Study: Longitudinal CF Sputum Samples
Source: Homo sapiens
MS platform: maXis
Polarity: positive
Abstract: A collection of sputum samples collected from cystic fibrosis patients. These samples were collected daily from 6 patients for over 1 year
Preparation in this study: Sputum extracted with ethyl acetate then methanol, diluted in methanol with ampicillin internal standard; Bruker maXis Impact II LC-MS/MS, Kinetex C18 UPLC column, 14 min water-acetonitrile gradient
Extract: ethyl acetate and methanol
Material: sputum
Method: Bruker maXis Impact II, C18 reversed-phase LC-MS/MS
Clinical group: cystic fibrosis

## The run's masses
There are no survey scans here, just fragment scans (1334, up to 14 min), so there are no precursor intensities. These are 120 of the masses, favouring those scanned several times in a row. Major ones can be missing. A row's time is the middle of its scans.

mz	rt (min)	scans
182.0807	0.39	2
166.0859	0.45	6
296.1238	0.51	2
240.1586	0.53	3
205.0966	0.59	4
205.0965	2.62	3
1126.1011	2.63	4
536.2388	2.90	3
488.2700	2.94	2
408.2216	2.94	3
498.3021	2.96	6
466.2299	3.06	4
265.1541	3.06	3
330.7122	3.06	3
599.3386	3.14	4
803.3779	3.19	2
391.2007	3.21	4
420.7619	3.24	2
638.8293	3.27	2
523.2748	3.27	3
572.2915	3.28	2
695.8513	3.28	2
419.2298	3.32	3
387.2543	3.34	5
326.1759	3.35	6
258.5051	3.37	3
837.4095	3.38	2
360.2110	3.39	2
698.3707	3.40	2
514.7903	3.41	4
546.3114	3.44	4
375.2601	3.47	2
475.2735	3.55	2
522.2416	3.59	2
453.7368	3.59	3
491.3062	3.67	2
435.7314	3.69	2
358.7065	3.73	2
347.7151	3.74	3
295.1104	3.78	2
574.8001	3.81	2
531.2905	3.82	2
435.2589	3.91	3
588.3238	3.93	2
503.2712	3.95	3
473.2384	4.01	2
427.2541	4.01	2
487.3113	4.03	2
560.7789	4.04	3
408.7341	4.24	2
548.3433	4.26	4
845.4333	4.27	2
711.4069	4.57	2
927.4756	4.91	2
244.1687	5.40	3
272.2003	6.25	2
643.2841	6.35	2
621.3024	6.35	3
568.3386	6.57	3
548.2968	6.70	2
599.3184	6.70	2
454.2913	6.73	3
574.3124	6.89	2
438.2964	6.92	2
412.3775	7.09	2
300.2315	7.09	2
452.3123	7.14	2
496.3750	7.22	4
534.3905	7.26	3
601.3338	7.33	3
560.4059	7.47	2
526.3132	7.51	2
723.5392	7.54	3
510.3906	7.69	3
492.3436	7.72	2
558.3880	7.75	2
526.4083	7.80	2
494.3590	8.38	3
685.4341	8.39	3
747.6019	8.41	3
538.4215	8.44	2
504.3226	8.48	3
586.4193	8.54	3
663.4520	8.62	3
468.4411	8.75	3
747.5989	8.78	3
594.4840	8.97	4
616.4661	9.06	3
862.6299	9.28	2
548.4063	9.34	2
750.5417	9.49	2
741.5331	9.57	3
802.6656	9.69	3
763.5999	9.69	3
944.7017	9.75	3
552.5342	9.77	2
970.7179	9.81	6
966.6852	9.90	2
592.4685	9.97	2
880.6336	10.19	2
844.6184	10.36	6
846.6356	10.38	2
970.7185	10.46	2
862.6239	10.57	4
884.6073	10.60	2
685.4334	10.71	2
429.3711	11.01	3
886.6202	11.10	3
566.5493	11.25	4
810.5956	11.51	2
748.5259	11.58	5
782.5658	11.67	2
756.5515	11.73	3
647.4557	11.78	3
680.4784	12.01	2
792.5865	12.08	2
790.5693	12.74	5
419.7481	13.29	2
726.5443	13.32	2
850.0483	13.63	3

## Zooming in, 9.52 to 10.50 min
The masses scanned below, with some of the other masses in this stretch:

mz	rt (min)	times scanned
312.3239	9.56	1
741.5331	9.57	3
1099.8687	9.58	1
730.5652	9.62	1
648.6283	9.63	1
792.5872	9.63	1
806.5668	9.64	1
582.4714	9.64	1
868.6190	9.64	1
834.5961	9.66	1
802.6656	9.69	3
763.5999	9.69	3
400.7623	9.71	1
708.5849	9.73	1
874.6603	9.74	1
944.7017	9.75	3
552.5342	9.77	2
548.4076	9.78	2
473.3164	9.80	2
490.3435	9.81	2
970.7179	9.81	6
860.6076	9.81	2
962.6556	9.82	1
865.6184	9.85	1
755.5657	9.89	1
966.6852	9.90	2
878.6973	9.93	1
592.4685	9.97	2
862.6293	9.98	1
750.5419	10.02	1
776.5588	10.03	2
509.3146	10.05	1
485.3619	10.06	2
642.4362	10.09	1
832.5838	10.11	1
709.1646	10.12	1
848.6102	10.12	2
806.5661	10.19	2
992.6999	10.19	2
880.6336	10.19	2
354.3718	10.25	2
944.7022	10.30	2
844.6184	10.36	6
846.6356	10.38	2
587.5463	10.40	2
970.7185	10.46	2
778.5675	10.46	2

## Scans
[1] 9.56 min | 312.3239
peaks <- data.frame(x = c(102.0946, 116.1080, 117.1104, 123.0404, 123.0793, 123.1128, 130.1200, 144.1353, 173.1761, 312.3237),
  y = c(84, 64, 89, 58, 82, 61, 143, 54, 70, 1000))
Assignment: Tentative composition C20H42NO+. A better scan would help confirm this.

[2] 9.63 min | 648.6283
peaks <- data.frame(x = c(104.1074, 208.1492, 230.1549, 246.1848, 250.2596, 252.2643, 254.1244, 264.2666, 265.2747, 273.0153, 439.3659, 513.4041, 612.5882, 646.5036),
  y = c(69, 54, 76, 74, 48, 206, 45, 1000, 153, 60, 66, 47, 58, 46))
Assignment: Ion formula C42H82NO3+; adduct and structure open.

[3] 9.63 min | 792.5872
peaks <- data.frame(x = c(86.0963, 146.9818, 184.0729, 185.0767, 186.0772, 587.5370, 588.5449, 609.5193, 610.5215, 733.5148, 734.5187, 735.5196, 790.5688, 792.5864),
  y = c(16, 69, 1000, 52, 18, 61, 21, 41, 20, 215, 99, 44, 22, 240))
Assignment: A weak lead: PC O-38:6, C46H82NO7P, [M+H]+. A better scan would help confirm this.
Fragment ions:
m/z 184.0729 C5H15NO4P+
m/z 587.5370 C39H71O3+
m/z 609.5193 C34H74O6P+
m/z 733.5148 C43H74O7P+ (loss of C3H9N)
m/z 792.5864 precursor

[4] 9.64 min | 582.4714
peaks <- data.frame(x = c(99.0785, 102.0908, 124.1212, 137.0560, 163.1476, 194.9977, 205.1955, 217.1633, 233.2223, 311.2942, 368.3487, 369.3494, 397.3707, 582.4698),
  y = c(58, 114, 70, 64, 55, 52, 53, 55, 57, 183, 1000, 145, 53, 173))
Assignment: Ion formula C34H64NO6+; adduct and structure open. A better scan would help confirm this.

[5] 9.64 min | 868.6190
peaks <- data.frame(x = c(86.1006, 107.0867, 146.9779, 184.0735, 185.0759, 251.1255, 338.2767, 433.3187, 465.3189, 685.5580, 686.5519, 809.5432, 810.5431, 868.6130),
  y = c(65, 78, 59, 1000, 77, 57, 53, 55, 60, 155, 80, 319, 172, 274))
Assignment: A weak lead: PC 44:8, C52H88NO8P, [M+H-H2O]+.
Fragment ions:
m/z 184.0735 C5H15NO4P+
m/z 685.5580 C50H71N+•
m/z 686.5519 C46H72NO3+
m/z 809.5432 C49H78O7P+ (loss of C3H9N)
m/z 810.5431 C48H77NO7P+ (loss of C4H10)
m/z 868.6130 precursor

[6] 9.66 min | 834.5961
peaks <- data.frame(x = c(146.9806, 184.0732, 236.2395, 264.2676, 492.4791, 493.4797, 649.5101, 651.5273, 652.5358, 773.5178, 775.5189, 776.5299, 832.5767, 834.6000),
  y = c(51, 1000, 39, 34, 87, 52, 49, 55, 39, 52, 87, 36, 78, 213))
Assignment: Probably PC 40:6, C48H84NO8P, as [M+H]+.
Fragment ions:
m/z 184.0732 C5H15NO4P+
m/z 834.6000 precursor

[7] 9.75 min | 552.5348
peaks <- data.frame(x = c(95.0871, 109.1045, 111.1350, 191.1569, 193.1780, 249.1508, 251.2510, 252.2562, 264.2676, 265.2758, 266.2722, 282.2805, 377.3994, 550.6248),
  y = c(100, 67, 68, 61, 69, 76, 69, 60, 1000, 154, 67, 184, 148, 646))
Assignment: Fragments are those of a ceramide. Mass fits Cer 18:1;O2/17:0, C35H69NO3, as [M+H]+.
Fragment ions:
m/z 264.2676 C18H34N+

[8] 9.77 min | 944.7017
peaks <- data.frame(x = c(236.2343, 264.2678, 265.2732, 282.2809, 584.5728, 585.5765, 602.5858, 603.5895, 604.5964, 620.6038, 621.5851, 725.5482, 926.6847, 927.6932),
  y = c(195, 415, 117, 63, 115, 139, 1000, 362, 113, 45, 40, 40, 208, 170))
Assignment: A weak lead: Hex2Cer 40:2;O2, C52H97NO13, [M+H]+. A better scan would help confirm this.
Fragment ions:
m/z 264.2678 C18H34N+
m/z 602.5858 C40H76NO2+

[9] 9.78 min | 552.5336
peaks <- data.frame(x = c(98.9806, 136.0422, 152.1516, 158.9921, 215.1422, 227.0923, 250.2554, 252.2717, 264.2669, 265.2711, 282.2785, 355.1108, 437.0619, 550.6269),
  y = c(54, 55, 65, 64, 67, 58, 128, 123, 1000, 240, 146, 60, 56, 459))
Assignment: [M+H]+ of Cer 18:1;O2/17:0, C35H69NO3 (rule-based lipid annotation). Double-bond positions are not determined.
Fragment ions:
m/z 264.2669 C18H34N+
m/z 282.2785 C18H36NO+

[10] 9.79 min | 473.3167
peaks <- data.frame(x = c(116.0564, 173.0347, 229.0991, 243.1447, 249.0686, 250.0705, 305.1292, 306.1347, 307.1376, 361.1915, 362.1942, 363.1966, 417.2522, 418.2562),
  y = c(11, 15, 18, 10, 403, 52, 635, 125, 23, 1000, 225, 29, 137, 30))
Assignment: C29H46O3P+; most likely C29H45O3P as [M+H]+. No structure assigned. Likely class: Benzene and substituted derivatives.
Chance of each structure for C29H45O3P [M+H]+:
CC(C)(C)c1ccc(OP(C)(=O)Oc2ccc(C(C)(C)C)cc2C(C)(C)C)c(C(C)(C)C)c1: 0.25
bis(2,4-ditert-butylphenyl) methyl phosphite, COP(Oc1ccc(C(C)(C)C)cc1C(C)(C)C)Oc1ccc(C(C)(C)C)cc1C(C)(C)C: 0.14
Cc1cc(C(C)(C)C)c(OP(O)Oc2ccc(C(C)(C)C)cc2C(C)(C)C)c(C(C)(C)C)c1: 0.11
other: 0.50
Fragment ions:
m/z 305.1292 C17H22O3P+
m/z 361.1915 C21H30O3P+

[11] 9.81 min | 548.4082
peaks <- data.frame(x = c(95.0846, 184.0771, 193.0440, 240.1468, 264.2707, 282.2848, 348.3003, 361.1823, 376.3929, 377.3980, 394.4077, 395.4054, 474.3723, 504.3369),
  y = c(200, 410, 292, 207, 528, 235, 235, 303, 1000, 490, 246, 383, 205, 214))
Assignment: Tentative composition C29H59NO6P+. A better scan would help confirm this.

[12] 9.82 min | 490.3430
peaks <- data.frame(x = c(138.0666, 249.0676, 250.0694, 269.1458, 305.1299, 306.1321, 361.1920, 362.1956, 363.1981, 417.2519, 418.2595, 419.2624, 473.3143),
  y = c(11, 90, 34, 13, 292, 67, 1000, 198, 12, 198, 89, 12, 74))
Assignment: Comes out with scan 10, and together they fit one molecule, C29H45O3P, as [M+H]+ there and [M+NH4]+ here. So this ion is probably C29H49NO3P+.
Chance of each structure for C29H45O3P [M+NH4]+:
bis(2,4-ditert-butylphenyl) methyl phosphite, COP(Oc1ccc(C(C)(C)C)cc1C(C)(C)C)Oc1ccc(C(C)(C)C)cc1C(C)(C)C: 0.29
CC(C)(C)c1ccc(OP(C)(=O)Oc2ccc(C(C)(C)C)cc2C(C)(C)C)c(C(C)(C)C)c1: 0.08
other: 0.63
Fragment ions:
m/z 249.0676 C13H14O3P+
m/z 305.1299 C17H22O3P+
m/z 361.1920 C21H30O3P+

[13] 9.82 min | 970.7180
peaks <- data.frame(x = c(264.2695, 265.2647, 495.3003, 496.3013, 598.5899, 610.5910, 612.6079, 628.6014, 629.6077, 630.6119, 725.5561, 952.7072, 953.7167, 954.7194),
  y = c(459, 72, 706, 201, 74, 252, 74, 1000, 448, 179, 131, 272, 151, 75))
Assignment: C54H100NO13+; most likely C54H99NO13 as [M+H]+. No structure assigned. Likely class: Sphingolipids.
Fragment ions:
m/z 598.5899 C41H76NO+
m/z 610.5910 C42H76NO+
m/z 612.6079 C42H78NO+
m/z 628.6014 C42H78NO2+
m/z 725.5561 C42H77O9+
m/z 952.7072 C54H98NO12+ (loss of H2O)
m/z 953.7167 C54H99NO12+•

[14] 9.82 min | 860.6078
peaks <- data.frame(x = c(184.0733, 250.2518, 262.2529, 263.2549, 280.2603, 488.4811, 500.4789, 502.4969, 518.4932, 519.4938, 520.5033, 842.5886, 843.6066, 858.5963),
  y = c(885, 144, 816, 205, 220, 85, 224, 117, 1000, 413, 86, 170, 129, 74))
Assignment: Tentative: Hex2Cer 18:2;O2/16:0 (C46H85NO13, [M+H]+). Double-bond positions are not determined.
Fragment ions:
m/z 250.2518 C17H32N+
m/z 262.2529 C18H32N+
m/z 488.4811 C33H62NO+
m/z 502.4969 C34H64NO+
m/z 518.4932 C34H64NO2+

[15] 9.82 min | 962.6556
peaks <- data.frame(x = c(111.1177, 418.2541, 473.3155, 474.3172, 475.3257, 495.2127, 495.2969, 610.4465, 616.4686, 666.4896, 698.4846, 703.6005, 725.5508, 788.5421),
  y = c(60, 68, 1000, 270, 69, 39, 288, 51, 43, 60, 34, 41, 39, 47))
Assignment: Comes out with scan 10, and the two masses fit one molecule, C29H45O3P, as [M+H]+ there and [2M+NH4]+ here. That would make the ion C58H94NO6P2+.

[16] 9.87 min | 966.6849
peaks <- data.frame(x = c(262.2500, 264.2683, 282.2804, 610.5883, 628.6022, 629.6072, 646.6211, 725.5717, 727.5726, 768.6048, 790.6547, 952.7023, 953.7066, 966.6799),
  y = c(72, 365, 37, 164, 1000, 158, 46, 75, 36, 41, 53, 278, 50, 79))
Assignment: Probably Hex2Cer 42:5;O2, C54H95NO13, as [M+H]+.
Fragment ions:
m/z 264.2683 C18H34N+
m/z 628.6022 C42H78NO2+
m/z 725.5717 C46H77O6+
m/z 790.6547 C48H88NO7+
m/z 966.6799 precursor

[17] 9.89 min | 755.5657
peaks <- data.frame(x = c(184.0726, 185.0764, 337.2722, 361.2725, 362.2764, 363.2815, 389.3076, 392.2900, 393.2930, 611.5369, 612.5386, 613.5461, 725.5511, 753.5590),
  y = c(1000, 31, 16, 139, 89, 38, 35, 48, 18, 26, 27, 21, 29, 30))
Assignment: C42H80N2O7P+; most likely C42H79N2O7P as [M+H]+. No structure assigned.
Fragment ions:
m/z 184.0726 C5H15NO4P+
m/z 361.2725 C23H37O3+
m/z 392.2900 C20H43NO4P+

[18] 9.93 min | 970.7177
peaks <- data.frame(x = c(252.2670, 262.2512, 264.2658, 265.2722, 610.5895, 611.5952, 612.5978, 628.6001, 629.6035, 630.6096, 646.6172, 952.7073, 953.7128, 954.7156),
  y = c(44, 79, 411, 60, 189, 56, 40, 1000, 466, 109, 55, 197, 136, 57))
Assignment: C54H100NO13+; most likely C54H99NO13 as [M+H]+. No structure assigned. Likely class: Sphingolipids.
Fragment ions:
m/z 610.5895 C42H76NO+
m/z 628.6001 C42H78NO2+
m/z 952.7073 C54H98NO12+ (loss of H2O)
m/z 953.7128 C54H99NO12+•

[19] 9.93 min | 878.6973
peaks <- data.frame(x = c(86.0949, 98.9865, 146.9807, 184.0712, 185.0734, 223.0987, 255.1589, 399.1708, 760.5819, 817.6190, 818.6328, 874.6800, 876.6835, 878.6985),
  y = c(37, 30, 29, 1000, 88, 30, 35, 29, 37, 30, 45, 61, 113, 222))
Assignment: Tentative composition C52H97NO7P+.

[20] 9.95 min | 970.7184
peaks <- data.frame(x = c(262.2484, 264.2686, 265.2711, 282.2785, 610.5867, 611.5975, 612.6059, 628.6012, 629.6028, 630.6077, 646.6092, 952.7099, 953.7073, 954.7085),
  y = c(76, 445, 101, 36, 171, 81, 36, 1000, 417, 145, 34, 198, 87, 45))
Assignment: C54H100NO13+; most likely C54H99NO13 as [M+H]+. No structure assigned. Likely class: Sphingolipids.
Fragment ions:
m/z 264.2686 C18H34N+
m/z 611.5975 C39H79O4+
m/z 628.6012 C42H78NO2+
m/z 952.7099 C54H98NO12+ (loss of H2O)

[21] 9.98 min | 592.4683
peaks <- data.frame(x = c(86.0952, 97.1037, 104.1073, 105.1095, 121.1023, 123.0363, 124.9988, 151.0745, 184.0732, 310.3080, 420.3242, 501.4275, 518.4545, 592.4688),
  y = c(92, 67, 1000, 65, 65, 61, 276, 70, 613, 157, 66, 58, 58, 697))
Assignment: Probably LPC O-24:1, C32H66NO6P, as [M+H]+.
Fragment ions:
m/z 104.1073 C5H14NO+
m/z 124.9988 C2H6O4P+
m/z 151.0745 C9H11O2+
m/z 184.0732 C5H15NO4P+
m/z 420.3242 C22H47NO4P+
m/z 592.4688 precursor

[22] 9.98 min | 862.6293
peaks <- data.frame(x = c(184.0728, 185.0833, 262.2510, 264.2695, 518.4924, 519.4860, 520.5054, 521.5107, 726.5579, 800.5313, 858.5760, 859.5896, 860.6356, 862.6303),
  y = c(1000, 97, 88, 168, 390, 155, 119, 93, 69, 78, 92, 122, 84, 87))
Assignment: Probably PC 42:6, C50H88NO8P, as [M+H]+.
Fragment ions:
m/z 184.0728 C5H15NO4P+
m/z 518.4924 C34H64NO2+
m/z 726.5579 C45H77NO4P+
m/z 862.6303 precursor

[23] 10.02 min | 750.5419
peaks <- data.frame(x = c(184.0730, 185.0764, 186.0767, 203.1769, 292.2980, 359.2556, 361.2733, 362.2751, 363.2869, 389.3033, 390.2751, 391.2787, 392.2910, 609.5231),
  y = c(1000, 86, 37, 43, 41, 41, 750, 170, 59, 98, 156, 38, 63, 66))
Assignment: Ion formula C43H77NO7P+; adduct and structure open. Likely class: Glycerophospholipids.
Fragment ions:
m/z 184.0730 C5H15NO4P+
m/z 361.2733 C23H37O3+
m/z 389.3033 C25H41O3+
m/z 390.2751 C20H41NO4P+
m/z 392.2910 C20H43NO4P+
m/z 609.5231 C41H69O3+

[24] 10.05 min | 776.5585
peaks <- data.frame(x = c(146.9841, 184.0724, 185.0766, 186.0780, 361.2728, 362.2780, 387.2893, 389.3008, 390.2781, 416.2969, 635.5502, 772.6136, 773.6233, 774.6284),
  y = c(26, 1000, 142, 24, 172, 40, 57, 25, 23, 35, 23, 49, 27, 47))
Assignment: Tentative composition C45H79NO7P+. Likely class: Glycerophospholipids.
Fragment ions:
m/z 184.0724 C5H15NO4P+
m/z 361.2728 C23H37O3+
m/z 387.2893 C25H39O3+

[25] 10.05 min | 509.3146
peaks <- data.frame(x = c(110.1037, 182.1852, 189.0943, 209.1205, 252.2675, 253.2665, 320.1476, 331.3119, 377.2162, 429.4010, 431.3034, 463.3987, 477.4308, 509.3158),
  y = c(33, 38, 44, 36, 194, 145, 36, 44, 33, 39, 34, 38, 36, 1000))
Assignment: Tentative composition C30H47NaO3P+. This ion alone may not settle the call.

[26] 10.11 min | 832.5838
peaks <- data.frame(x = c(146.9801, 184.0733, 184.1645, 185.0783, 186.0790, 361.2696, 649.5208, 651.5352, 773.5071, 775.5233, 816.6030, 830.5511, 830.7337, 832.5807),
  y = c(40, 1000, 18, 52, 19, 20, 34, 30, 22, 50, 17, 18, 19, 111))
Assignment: C48H83NO8P+; most likely C48H82NO8P as [M+H]+. No structure assigned. Likely class: Glycerophospholipids.
Fragment ions:
m/z 184.0733 C5H15NO4P+
m/z 775.5233 C45H76O8P+ (loss of C3H7N)
m/z 832.5807 precursor

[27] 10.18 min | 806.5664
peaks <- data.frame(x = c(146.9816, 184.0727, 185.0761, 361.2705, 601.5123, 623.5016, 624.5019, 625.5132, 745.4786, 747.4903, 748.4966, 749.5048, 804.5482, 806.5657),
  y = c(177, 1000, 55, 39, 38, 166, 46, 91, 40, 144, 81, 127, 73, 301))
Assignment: C46H81NO8P+; most likely C46H80NO8P as [M+H]+. No structure assigned.
Fragment ions:
m/z 184.0727 C5H15NO4P+
m/z 625.5132 C34H74O7P+
m/z 806.5657 precursor

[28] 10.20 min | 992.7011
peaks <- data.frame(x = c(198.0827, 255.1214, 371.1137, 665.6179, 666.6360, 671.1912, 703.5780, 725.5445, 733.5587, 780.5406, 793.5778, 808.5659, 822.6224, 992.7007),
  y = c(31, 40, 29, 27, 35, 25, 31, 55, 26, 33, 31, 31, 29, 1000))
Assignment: A weak lead: Hex2Cer 42:3;O2, C54H99NO13, [M+Na]+. This ion alone may not settle the call.
Fragment ions:
m/z 255.1214 C13H19O5+
m/z 665.6179 C44H82NaO2+
m/z 666.6360 C42H84NO4+
m/z 725.5445 C41H75NO9+•
m/z 780.5406 C38H79NNaO13+
m/z 822.6224 C51H84NO7+
m/z 992.7007 precursor

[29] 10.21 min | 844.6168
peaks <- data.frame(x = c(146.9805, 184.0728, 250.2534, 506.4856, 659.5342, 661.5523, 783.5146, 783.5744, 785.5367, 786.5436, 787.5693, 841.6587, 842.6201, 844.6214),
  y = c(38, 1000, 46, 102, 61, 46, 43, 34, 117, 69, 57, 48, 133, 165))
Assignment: Tentative composition C48H88NNaO7P+. Likely class: Glycerophospholipids. A better scan would help confirm this.
Fragment ions:
m/z 250.2534 C17H32N+
m/z 844.6214 precursor

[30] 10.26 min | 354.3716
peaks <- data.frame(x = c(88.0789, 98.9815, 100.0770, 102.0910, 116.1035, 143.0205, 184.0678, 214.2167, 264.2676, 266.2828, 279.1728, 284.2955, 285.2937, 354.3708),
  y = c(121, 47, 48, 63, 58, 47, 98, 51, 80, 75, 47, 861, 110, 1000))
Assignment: Ion formula C23H48NO+; adduct and structure open.

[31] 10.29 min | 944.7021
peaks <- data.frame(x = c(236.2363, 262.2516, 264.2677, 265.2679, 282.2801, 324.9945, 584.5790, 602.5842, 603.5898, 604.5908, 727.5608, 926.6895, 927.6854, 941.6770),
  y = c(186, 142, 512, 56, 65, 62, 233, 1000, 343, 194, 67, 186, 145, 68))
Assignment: C52H98NO13+; most likely C52H97NO13 as [M+H]+. No structure assigned.
Fragment ions:
m/z 236.2363 C16H30N+
m/z 262.2516 C18H32N+
m/z 264.2677 C18H34N+
m/z 602.5842 C40H76NO2+
m/z 926.6895 C52H96NO12+ (loss of H2O)

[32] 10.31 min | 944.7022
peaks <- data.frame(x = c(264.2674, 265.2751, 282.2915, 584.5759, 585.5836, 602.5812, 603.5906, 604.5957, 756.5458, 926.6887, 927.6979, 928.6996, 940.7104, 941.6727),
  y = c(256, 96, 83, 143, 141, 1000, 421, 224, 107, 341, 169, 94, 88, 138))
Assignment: C52H98NO13+; most likely C52H97NO13 as [M+H]+. No structure assigned.

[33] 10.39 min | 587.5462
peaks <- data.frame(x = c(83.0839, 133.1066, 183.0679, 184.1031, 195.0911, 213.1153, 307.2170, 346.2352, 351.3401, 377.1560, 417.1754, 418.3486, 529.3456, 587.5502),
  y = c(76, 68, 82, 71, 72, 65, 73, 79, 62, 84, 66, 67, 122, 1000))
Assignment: Tentative composition C36H72N2NaO2+. This ion alone may not settle the call.

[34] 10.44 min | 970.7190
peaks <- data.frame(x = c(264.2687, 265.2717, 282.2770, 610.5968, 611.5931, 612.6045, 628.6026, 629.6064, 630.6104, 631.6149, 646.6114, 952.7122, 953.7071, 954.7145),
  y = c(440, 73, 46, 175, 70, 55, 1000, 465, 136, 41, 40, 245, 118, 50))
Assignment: C54H100NO13+; most likely C54H99NO13 as [M+H]+. No structure assigned. Likely class: Sphingolipids.
Fragment ions:
m/z 264.2687 C18H34N+
m/z 612.6045 C42H78NO+
m/z 628.6026 C42H78NO2+
m/z 646.6114 C42H80NO3+

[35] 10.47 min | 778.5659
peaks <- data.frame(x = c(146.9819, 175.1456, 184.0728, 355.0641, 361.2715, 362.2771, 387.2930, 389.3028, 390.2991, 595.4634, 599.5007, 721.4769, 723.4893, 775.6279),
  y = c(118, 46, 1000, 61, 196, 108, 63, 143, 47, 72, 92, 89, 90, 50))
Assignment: Tentative composition C45H79NO7P+. What was isolated is the M+2 isotope of that ion.

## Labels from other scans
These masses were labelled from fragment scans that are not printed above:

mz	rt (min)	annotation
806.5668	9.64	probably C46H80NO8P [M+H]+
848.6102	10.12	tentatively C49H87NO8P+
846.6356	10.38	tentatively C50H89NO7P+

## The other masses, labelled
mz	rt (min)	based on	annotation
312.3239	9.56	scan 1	tentatively C20H42NO+
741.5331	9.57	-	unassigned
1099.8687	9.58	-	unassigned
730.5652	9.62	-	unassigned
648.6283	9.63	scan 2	probably C42H82NO3+
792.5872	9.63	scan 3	tentatively PC O-38:6, C46H82NO7P [M+H]+
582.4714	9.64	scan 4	probably C34H64NO6+
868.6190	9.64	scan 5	tentatively PC 44:8, C52H88NO8P [M+H-H2O]+
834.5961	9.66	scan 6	likely PC 40:6, C48H84NO8P [M+H]+
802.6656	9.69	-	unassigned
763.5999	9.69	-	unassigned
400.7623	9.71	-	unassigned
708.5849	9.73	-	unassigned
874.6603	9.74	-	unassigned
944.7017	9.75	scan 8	tentatively Hex2Cer 40:2;O2, C52H97NO13 [M+H]+
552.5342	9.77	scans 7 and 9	Cer 18:1;O2/17:0, C35H69NO3 [M+H]+
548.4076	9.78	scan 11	tentatively C29H59NO6P+
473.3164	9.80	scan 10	probably C29H45O3P [M+H]+
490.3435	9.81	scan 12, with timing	probably [M+NH4]+ of the molecule that gives 473.3164 (C29H45O3P)
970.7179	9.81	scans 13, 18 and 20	probably C54H99NO13 [M+H]+
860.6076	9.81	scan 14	tentatively Hex2Cer 18:2;O2/16:0 or an isomer, C46H85NO13 [M+H]+
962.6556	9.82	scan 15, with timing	probably [2M+NH4]+ of the molecule that gives 473.3164 (C29H45O3P)
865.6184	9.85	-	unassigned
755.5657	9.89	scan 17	probably C42H79N2O7P [M+H]+
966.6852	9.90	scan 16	likely Hex2Cer 42:5;O2, C54H95NO13 [M+H]+
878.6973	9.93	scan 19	tentatively C52H97NO7P+
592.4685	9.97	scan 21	likely LPC O-24:1, C32H66NO6P [M+H]+
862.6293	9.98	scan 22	likely PC 42:6, C50H88NO8P [M+H]+
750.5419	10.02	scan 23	C43H77NO7P+
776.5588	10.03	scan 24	tentatively C45H79NO7P+
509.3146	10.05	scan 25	tentatively C30H47NaO3P+
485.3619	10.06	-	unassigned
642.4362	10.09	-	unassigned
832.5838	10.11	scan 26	probably C48H82NO8P [M+H]+
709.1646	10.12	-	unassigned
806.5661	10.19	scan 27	probably C46H80NO8P [M+H]+
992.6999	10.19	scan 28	tentatively Hex2Cer 42:3;O2, C54H99NO13 [M+Na]+
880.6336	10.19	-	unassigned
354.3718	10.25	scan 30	probably C23H48NO+
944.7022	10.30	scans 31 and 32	probably C52H97NO13 [M+H]+
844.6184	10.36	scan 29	tentatively C48H88NNaO7P+
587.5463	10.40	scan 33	tentatively C36H72N2NaO2+
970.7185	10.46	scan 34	probably C54H99NO13 [M+H]+
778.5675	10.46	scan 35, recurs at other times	perhaps an isotope peak of C45H79NO7P+ (perhaps background, or a peak's tail)

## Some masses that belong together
- At 9.80 min, 3 masses probably come from one molecule, C29H45O3P: 473.3164 [M+H]+, 490.3435 [M+NH4]+ and 962.6556 [2M+NH4]+.